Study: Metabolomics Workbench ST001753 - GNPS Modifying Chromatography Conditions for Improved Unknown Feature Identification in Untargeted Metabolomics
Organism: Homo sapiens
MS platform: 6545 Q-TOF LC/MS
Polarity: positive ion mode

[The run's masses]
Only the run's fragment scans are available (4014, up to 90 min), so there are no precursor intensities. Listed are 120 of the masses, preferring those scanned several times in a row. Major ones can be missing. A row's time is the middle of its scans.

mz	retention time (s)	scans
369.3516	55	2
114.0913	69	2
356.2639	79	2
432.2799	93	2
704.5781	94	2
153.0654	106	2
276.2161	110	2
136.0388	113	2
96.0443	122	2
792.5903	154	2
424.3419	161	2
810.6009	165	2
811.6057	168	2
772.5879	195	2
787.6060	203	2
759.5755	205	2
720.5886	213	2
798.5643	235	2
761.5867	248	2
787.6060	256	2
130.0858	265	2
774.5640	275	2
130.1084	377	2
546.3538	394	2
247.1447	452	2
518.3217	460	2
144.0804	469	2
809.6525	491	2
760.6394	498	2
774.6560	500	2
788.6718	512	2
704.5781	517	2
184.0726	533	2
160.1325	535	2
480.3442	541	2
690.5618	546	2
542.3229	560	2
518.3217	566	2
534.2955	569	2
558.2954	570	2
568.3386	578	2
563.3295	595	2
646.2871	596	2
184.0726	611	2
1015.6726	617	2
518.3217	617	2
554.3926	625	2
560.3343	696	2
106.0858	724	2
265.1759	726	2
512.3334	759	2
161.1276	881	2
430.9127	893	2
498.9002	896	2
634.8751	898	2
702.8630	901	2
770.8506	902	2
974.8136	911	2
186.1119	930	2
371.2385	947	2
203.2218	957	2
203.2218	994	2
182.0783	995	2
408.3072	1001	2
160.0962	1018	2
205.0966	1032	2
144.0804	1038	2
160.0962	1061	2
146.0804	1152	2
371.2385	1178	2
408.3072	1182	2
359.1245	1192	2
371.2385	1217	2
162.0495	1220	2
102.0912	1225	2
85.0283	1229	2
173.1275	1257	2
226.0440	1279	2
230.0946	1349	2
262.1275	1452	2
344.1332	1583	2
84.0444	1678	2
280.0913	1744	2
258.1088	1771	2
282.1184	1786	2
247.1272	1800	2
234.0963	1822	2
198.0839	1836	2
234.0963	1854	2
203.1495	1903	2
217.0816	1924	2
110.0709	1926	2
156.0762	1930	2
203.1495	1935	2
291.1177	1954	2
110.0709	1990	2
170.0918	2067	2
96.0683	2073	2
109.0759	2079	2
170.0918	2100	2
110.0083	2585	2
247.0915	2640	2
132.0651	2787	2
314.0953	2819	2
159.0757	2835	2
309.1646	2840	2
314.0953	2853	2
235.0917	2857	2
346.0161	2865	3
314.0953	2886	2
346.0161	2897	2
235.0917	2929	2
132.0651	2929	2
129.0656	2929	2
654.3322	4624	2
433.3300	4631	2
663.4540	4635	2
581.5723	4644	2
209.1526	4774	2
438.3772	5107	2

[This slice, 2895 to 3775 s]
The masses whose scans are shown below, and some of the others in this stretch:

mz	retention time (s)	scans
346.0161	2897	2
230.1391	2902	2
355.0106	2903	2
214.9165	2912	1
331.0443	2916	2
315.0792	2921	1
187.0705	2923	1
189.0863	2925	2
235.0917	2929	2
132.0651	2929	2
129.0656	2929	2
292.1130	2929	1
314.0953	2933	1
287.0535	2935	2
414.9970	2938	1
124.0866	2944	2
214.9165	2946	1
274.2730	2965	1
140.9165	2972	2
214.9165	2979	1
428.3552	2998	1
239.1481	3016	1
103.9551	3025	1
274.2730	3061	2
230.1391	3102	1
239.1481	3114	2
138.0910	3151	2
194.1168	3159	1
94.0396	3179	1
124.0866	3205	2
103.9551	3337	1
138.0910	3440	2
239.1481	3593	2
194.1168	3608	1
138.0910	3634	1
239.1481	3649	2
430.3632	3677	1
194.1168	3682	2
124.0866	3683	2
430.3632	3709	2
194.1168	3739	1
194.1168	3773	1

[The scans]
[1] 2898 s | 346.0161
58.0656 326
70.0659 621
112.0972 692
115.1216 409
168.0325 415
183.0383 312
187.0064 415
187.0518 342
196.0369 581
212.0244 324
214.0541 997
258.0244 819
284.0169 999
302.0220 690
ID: Low-mass fragments fit 70.0659 C4H8N+, 58.0656 C3H8N+. Commonly read as 70.0659 (proline immonium), though other structures fit. Ranked ion formulas (unconfirmed): C11H12N3O6S2+, score 0.09.

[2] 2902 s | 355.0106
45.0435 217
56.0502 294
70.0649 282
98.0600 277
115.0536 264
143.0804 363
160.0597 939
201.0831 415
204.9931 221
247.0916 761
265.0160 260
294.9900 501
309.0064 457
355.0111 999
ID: Precursor loses CH2O2 to 309.0064, C2H4O2 to 294.9900. Low-mass fragments fit 143.0804 C6H11N2O2+, 115.0536 C9H7+, 70.0649 C4H8N+, 56.0502 C3H6N+. Commonly read as 70.0649 (proline immonium), though other structures fit.

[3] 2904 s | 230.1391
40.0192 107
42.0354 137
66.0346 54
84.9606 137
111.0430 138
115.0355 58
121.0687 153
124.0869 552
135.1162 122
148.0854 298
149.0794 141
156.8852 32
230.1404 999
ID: Ion formula probably C12H16N5+. The call may need more than this one scan.

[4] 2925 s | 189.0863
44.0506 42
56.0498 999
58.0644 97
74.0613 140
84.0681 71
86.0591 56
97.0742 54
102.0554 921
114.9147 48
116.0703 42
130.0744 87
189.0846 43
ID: Composition C7H13N2O4+; not identified further. Estimated probability 1.00. Class: Carboxylic acids and derivatives. May be an in-source fragment.
Peak assignments: 189.0846: precursor | 116.0703: C5H10NO2+ | 102.0554: C4H8NO2+ | 86.0591: C4H8NO+ | 58.0644: C3H8N+ | 56.0498: C3H6N+

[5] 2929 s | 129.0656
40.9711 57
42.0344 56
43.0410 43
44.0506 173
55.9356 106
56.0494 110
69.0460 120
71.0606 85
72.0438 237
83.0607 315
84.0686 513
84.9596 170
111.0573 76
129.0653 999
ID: Likely formula C5H8N2O2 ([M+H]+, ion C5H9N2O2+). Estimated probability 0.93. Class: Carboxylic acids and derivatives.
Peak assignments: 129.0653: precursor | 83.0607: C4H7N2+ | 72.0438: C3H6NO+ | 71.0606: C3H7N2+ | 56.0494: C3H6N+ | 42.0344: C2H4N+
Ranked candidates for C5H8N2O2 [M+H]+: 2-(4,5-dihydroimidazol-1-yl)acetic acid, O=C(O)CN1C=NCC1 (in silico) 0.13 | 1,2,3,6-tetrahydropyrazine-5-carboxylic acid, O=C(O)C1=NCCNC1 0.05 | 3-methyl-4,5-dihydroimidazole-4-carboxylic acid, CN1C=NCC1C(=O)O 0.04 | 1-methyl-4,5-dihydroimidazole-4-carboxylic acid, CN1C=NC(C(=O)O)C1 0.04 | something else 0.74

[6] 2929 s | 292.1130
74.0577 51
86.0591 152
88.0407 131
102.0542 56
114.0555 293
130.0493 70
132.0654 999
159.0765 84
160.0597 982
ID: [M+H]+ of C10H17N3O7; a weak lead is NC(=O)CN(CCN(CC(=O)O)CC(=O)O)CC(=O)O or something close to it. Estimated probability 0.51. Class: Carboxylic acids and derivatives.
Peak assignments: 160.0597: C6H10NO4+ | 159.0765: C6H11N2O3+ | 132.0654: C5H10NO3+ | 130.0493: C5H8NO3+ | 114.0555: C5H8NO2+ | 102.0542: C4H8NO2+ | 86.0591: C4H8NO+
Ranked candidates for C10H17N3O7 [M+H]+: NC(=O)CN(CCN(CC(=O)O)CC(=O)O)CC(=O)O 0.40 | something else 0.60

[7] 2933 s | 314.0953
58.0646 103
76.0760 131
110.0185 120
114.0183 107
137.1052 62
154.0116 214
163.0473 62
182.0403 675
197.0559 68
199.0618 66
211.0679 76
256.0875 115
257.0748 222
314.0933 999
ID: Appears at about the same time as scan 6, and together they fit one molecule, C10H17N3O7, as [M+H]+ there and [M+Na]+ here. Tentatively NC(=O)CN(CCN(CC(=O)O)CC(=O)O)CC(=O)O (C10H17N3O7, [M+Na]+). Estimated probability 0.62. Class: Carboxylic acids and derivatives. This ion alone may not settle the call.
Peak assignments: 314.0933: precursor | 211.0679: C7H12N2NaO4+ | 197.0559: C8H9N2O4+ | 182.0403: C3H8N3O6+ | 163.0473: C6H8N2NaO2+ | 154.0116: C4H5NNaO4+ | 137.1052: C6H14N2Na+ | 114.0183: C4H4NO3+ | 76.0760: C3H10NO+ | 58.0646: C3H8N+

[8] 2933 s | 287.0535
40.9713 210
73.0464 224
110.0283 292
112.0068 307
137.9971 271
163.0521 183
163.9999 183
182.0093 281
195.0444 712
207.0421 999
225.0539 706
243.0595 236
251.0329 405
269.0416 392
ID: Ion formula probably C15H11O6+.

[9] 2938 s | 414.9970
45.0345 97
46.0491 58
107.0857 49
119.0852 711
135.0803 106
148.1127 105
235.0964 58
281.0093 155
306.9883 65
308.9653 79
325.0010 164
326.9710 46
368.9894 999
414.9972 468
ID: Low-mass fragments fit 148.1127 C10H14N+, 119.0852 C9H11+.

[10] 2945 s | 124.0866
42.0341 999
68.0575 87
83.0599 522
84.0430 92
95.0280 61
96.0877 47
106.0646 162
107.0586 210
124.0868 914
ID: Ion formula probably C6H10N3+. The call may need more than this one scan. Estimated probability 0.84.
Peak assignments: 124.0868: precursor | 83.0599: C4H7N2+ | 42.0341: C2H4N+

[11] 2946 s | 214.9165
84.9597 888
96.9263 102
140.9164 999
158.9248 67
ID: Reads as inorganic or metal-containing ion. Estimated probability 0.80.

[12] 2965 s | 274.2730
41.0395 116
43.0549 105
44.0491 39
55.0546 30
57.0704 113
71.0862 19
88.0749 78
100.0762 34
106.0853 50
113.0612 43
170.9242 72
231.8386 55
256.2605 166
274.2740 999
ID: Composition C16H36NO2+; not identified further. Estimated probability 0.97.
Peak assignments: 274.2740: precursor | 106.0853: C4H12NO2+ | 100.0762: C5H10NO+ | 88.0749: C4H10NO+ | 71.0862: C5H11+ | 57.0704: C4H9+ | 55.0546: C4H7+ | 44.0491: C2H6N+ | 43.0549: C3H7+ | 41.0395: C3H5+
Ranked candidates: Palmitic acid, CCCCCCCCCCCCCCCC(=O)O as [M+NH4]+ 0.23 | Lauryldiethanolamine, CCCCCCCCCCCCN(CCO)CCO as [M+H]+ 0.07 | something else 0.70

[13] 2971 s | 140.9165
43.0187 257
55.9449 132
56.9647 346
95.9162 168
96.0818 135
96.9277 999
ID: Reads as inorganic or metal-containing ion. Estimated probability 0.80.

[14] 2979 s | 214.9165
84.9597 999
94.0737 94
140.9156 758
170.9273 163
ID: Reads as inorganic or metal-containing ion. Estimated probability 0.80.

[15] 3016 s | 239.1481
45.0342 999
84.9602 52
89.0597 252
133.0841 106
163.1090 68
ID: Tentatively pentaethylene glycol, OCCOCCOCCOCCOCCO (C10H22O6, [M+H]+). Estimated probability 0.66. Class: Organooxygen compounds.
Peak assignments: 89.0597: C4H9O2+ | 45.0342: C2H5O+
Ranked candidates for C10H22O6 [M+H]+: pentaethylene glycol, OCCOCCOCCOCCOCCO 0.66 | something else 0.34

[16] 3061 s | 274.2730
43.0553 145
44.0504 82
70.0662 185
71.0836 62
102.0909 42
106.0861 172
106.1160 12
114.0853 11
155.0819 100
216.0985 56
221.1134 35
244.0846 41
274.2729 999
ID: Likely formula C16H35NO2 ([M+H]+, ion C16H36NO2+).

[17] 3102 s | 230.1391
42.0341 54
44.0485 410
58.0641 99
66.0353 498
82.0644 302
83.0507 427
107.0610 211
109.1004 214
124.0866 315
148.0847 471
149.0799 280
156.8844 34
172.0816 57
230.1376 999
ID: Low-mass fragments fit 109.1004 C8H13+, 82.0644 C5H8N+, 58.0641 C3H8N+, 44.0485 C2H6N+, 42.0341 C2H4N+.

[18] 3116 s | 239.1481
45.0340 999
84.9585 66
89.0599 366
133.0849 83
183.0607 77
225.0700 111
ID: Tentatively pentaethylene glycol, OCCOCCOCCOCCOCCO (C10H22O6, [M+H]+). Estimated probability 0.65. Class: Organooxygen compounds.
Peak assignments: 133.0849: C6H13O3+ | 89.0599: C4H9O2+ | 45.0340: C2H5O+
Ranked candidates for C10H22O6 [M+H]+: pentaethylene glycol, OCCOCCOCCOCCOCCO 0.65 | something else 0.35

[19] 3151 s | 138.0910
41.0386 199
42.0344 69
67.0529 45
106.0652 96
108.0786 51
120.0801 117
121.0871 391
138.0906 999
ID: Likely formula C8H11NO ([M+H]+, ion C8H12NO+).

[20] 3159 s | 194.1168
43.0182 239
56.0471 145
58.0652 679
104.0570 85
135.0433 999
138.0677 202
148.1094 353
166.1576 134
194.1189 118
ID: Tentatively (4-carboxyphenyl)methyl-trimethylazanium, C[N+](C)(C)Cc1ccc(C(=O)O)cc1 (C11H16NO2, [M]+). Estimated probability 0.53.
Peak assignments: 194.1189: precursor | 138.0677: C8H10O2+• | 135.0433: C8H7O2+ | 58.0652: C3H8N+ | 43.0182: C2H3O+
Ranked candidates for C11H16NO2 [M]+: (4-carboxyphenyl)methyl-trimethylazanium, C[N+](C)(C)Cc1ccc(C(=O)O)cc1 0.53 | (3-carboxyphenyl)methyl-trimethylazanium, C[N+](C)(C)Cc1cccc(C(=O)O)c1 0.06 | something else 0.41

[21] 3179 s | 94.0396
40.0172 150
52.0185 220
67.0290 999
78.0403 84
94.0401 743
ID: Likely formula C4H3N3 ([M+H]+, ion C4H4N3+). Estimated probability 0.99.
Peak assignments: 94.0401: precursor | 67.0290: C3H3N2+ | 52.0185: C3H2N+ | 40.0172: C2H2N+

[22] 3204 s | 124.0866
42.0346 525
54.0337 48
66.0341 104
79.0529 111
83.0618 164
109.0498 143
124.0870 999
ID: Low-mass fragments fit 66.0341 C4H4N+, 54.0337 C3H4N+, 42.0346 C2H4N+.

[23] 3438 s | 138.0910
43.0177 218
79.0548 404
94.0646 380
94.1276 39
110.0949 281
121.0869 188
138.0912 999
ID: Composition C8H12NO+; not identified further. Estimated probability 1.00.
Peak assignments: 138.0912: precursor | 94.0646: C6H8N+ | 79.0548: C6H7+ | 43.0177: C2H3O+
Ranked candidates for C8H12NO [M]+: 1-hydroxy-3,4,5-trimethylpyridin-1-ium, Cc1c[n+](O)cc(C)c1C 0.12 | 1-hydroxy-2,3,4-trimethylpyridin-1-ium, Cc1cc[n+](O)c(C)c1C 0.07 | 1-hydroxy-2,4,6-trimethylpyridin-1-ium, Cc1cc(C)[n+](O)c(C)c1 0.05 | something else 0.76

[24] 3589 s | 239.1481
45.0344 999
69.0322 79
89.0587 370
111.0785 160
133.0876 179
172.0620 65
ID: Tentatively pentaethylene glycol, OCCOCCOCCOCCOCCO (C10H22O6, [M+H]+). Estimated probability 0.65. Class: Organooxygen compounds.
Peak assignments: 89.0587: C4H9O2+ | 45.0344: C2H5O+
Ranked candidates for C10H22O6 [M+H]+: pentaethylene glycol, OCCOCCOCCOCCOCCO 0.65 | something else 0.35

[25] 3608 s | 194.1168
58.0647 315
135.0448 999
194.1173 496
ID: Tentatively (4-carboxyphenyl)methyl-trimethylazanium, C[N+](C)(C)Cc1ccc(C(=O)O)cc1 (C11H16NO2, [M]+). Estimated probability 0.58.
Peak assignments: 194.1173: precursor | 135.0448: C8H7O2+ | 58.0647: C3H8N+
Ranked candidates for C11H16NO2 [M]+: (4-carboxyphenyl)methyl-trimethylazanium, C[N+](C)(C)Cc1ccc(C(=O)O)cc1 0.58 | (3-carboxyphenyl)methyl-trimethylazanium, C[N+](C)(C)Cc1cccc(C(=O)O)c1 0.06 | something else 0.36

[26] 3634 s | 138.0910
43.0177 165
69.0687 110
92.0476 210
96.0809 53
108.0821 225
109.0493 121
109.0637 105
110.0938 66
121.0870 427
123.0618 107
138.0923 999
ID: Likely formula C8H11NO ([M+H]+, ion C8H12NO+).

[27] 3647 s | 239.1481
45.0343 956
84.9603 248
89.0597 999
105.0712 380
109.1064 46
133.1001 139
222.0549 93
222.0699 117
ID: Tentatively pentaethylene glycol, OCCOCCOCCOCCOCCO (C10H22O6, [M+H]+). Estimated probability 0.61. Class: Organooxygen compounds. This scan alone may not settle the call.
Peak assignments: 89.0597: C4H9O2+ | 45.0343: C2H5O+
Ranked candidates for C10H22O6 [M+H]+: pentaethylene glycol, OCCOCCOCCOCCOCCO 0.61 | something else 0.39

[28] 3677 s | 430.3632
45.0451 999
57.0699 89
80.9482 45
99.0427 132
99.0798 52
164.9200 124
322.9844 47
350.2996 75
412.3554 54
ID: Ranked ion formulas (unconfirmed): C23H48N3O4+, score 0.84. The first would be C23H47N3O4 as [M+H]+. Assuming C23H48N3O4+: assigned product ions: 350.2996 C17H40N3O4+, 99.0798 C6H11O+, 57.0699 C4H9+.

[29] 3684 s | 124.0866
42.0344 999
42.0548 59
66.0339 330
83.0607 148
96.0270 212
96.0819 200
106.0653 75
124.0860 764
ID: Tentatively 3,3'-Iminobispropanenitrile, N#CCCNCCC#N (C6H9N3, [M+H]+). Estimated probability 0.50.
Peak assignments: 124.0860: precursor | 83.0607: C4H7N2+ | 66.0339: C4H4N+ | 42.0344: C2H4N+
Ranked candidates for C6H9N3 [M+H]+: 3,3'-Iminobispropanenitrile, N#CCCNCCC#N 0.50 | 2,4,6-trimethyl-1,3,5-triazine, Cc1nc(C)nc(C)n1 0.15 | something else 0.35

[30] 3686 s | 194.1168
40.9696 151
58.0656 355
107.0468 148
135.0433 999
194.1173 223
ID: Tentatively (4-carboxyphenyl)methyl-trimethylazanium, C[N+](C)(C)Cc1ccc(C(=O)O)cc1 (C11H16NO2, [M]+). Estimated probability 0.57.
Peak assignments: 194.1173: precursor | 135.0433: C8H7O2+ | 58.0656: C3H8N+
Ranked candidates for C11H16NO2 [M]+: (4-carboxyphenyl)methyl-trimethylazanium, C[N+](C)(C)Cc1ccc(C(=O)O)cc1 0.57 | (3-carboxyphenyl)methyl-trimethylazanium, C[N+](C)(C)Cc1cccc(C(=O)O)c1 0.06 | something else 0.37

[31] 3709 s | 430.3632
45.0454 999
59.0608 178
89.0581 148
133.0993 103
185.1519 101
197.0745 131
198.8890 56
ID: Low-mass fragments fit 59.0608 C2H7N2+. Ranked ion formulas (unconfirmed): C23H48N3O4+, score 0.13.

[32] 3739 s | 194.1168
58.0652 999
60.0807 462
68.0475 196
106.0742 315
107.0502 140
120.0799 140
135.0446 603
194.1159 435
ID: Likely formula C11H15NO2 ([M+H]+, ion C11H16NO2+). Estimated probability 0.98.
Peak assignments: 194.1159: precursor | 135.0446: C8H7O2+ | 120.0799: C8H10N+ | 60.0807: C3H10N+ | 58.0652: C3H8N+
Ranked candidates for C11H15NO2 [M+H]+: Butyl 4-aminobenzoate, CCCCOC(=O)c1ccc(N)cc1 0.30 | something else 0.70

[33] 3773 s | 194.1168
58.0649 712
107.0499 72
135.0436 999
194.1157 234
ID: Tentatively (4-carboxyphenyl)methyl-trimethylazanium, C[N+](C)(C)Cc1ccc(C(=O)O)cc1 (C11H16NO2, [M]+). Estimated probability 0.58.
Peak assignments: 194.1157: precursor | 135.0436: C8H7O2+ | 107.0499: C7H7O+ | 58.0649: C3H8N+
Ranked candidates for C11H16NO2 [M]+: (4-carboxyphenyl)methyl-trimethylazanium, C[N+](C)(C)Cc1ccc(C(=O)O)cc1 0.58 | (3-carboxyphenyl)methyl-trimethylazanium, C[N+](C)(C)Cc1cccc(C(=O)O)c1 0.06 | something else 0.36

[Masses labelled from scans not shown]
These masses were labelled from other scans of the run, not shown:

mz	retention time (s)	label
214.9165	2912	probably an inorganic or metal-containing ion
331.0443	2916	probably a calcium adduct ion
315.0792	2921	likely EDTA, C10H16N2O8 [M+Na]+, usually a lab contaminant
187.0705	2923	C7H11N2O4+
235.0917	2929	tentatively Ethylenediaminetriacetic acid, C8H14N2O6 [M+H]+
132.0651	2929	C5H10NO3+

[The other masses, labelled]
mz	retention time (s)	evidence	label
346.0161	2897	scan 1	unassigned
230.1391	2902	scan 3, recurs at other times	tentatively C12H16N5+ (perhaps background, or a peak's tail)
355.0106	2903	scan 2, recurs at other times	unassigned (perhaps background, or a peak's tail)
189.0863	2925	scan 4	C7H13N2O4+
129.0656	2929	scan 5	probably C5H8N2O2 [M+H]+
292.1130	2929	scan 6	tentatively NC(=O)CN(CCN(CC(=O)O)CC(=O)O)CC(=O)O or an isomer, C10H17N3O7 [M+H]+, usually a lab contaminant
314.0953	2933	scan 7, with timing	probably [M+Na]+ of the molecule that gives 292.1130 (tentatively NC(=O)CN(CCN(CC(=O)O)CC(=O)O)CC(=O)O or an isomer), usually a lab contaminant
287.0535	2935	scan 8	tentatively C15H11O6+
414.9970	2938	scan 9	unassigned
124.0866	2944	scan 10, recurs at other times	tentatively C6H10N3+ (perhaps background, or a peak's tail)
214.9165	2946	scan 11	probably an inorganic or metal-containing ion
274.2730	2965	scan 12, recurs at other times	C16H36NO2+ (perhaps background, or a peak's tail)
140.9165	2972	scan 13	probably an inorganic or metal-containing ion
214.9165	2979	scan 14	probably an inorganic or metal-containing ion
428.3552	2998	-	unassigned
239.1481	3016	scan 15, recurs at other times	tentatively pentaethylene glycol, C10H22O6 [M+H]+, usually a lab contaminant (perhaps background, or a peak's tail)
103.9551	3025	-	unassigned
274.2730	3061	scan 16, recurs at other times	probably C16H35NO2 [M+H]+ (perhaps background, or a peak's tail)
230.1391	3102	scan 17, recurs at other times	unassigned (perhaps background, or a peak's tail)
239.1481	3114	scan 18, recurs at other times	tentatively pentaethylene glycol, C10H22O6 [M+H]+, usually a lab contaminant (perhaps background, or a peak's tail)
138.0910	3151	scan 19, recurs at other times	probably C8H11NO [M+H]+ (perhaps background, or a peak's tail)
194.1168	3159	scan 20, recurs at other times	tentatively (4-carboxyphenyl)methyl-trimethylazanium, C11H16NO2 [M]+, usually a lab contaminant (perhaps background, or a peak's tail)
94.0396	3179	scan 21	probably C4H3N3 [M+H]+
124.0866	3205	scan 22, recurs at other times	unassigned (perhaps background, or a peak's tail)
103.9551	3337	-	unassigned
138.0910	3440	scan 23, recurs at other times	C8H12NO+ (perhaps background, or a peak's tail)
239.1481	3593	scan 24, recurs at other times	tentatively pentaethylene glycol, C10H22O6 [M+H]+, usually a lab contaminant (perhaps background, or a peak's tail)
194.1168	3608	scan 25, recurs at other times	tentatively (4-carboxyphenyl)methyl-trimethylazanium, C11H16NO2 [M]+, usually a lab contaminant (perhaps background, or a peak's tail)
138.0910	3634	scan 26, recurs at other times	probably C8H11NO [M+H]+ (perhaps background, or a peak's tail)
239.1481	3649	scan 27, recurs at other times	tentatively pentaethylene glycol, C10H22O6 [M+H]+, usually a lab contaminant (perhaps background, or a peak's tail)
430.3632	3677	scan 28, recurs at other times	unassigned (perhaps background, or a peak's tail)
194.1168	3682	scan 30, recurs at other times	tentatively (4-carboxyphenyl)methyl-trimethylazanium, C11H16NO2 [M]+, usually a lab contaminant (perhaps background, or a peak's tail)
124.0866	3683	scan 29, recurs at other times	tentatively 3,3'-Iminobispropanenitrile, C6H9N3 [M+H]+ (perhaps background, or a peak's tail)
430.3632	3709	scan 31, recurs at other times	unassigned (perhaps background, or a peak's tail)
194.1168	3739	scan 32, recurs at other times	probably C11H15NO2 [M+H]+ (perhaps background, or a peak's tail)
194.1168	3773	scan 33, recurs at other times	tentatively (4-carboxyphenyl)methyl-trimethylazanium, C11H16NO2 [M]+, usually a lab contaminant (perhaps background, or a peak's tail)

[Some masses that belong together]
- At 2929 s, 2 masses probably come from one molecule, tentatively NC(=O)CN(CCN(CC(=O)O)CC(=O)O)CC(=O)O or an isomer (C10H17N3O7), usually a lab contaminant: 292.1130 [M+H]+ and 314.0953 [M+Na]+.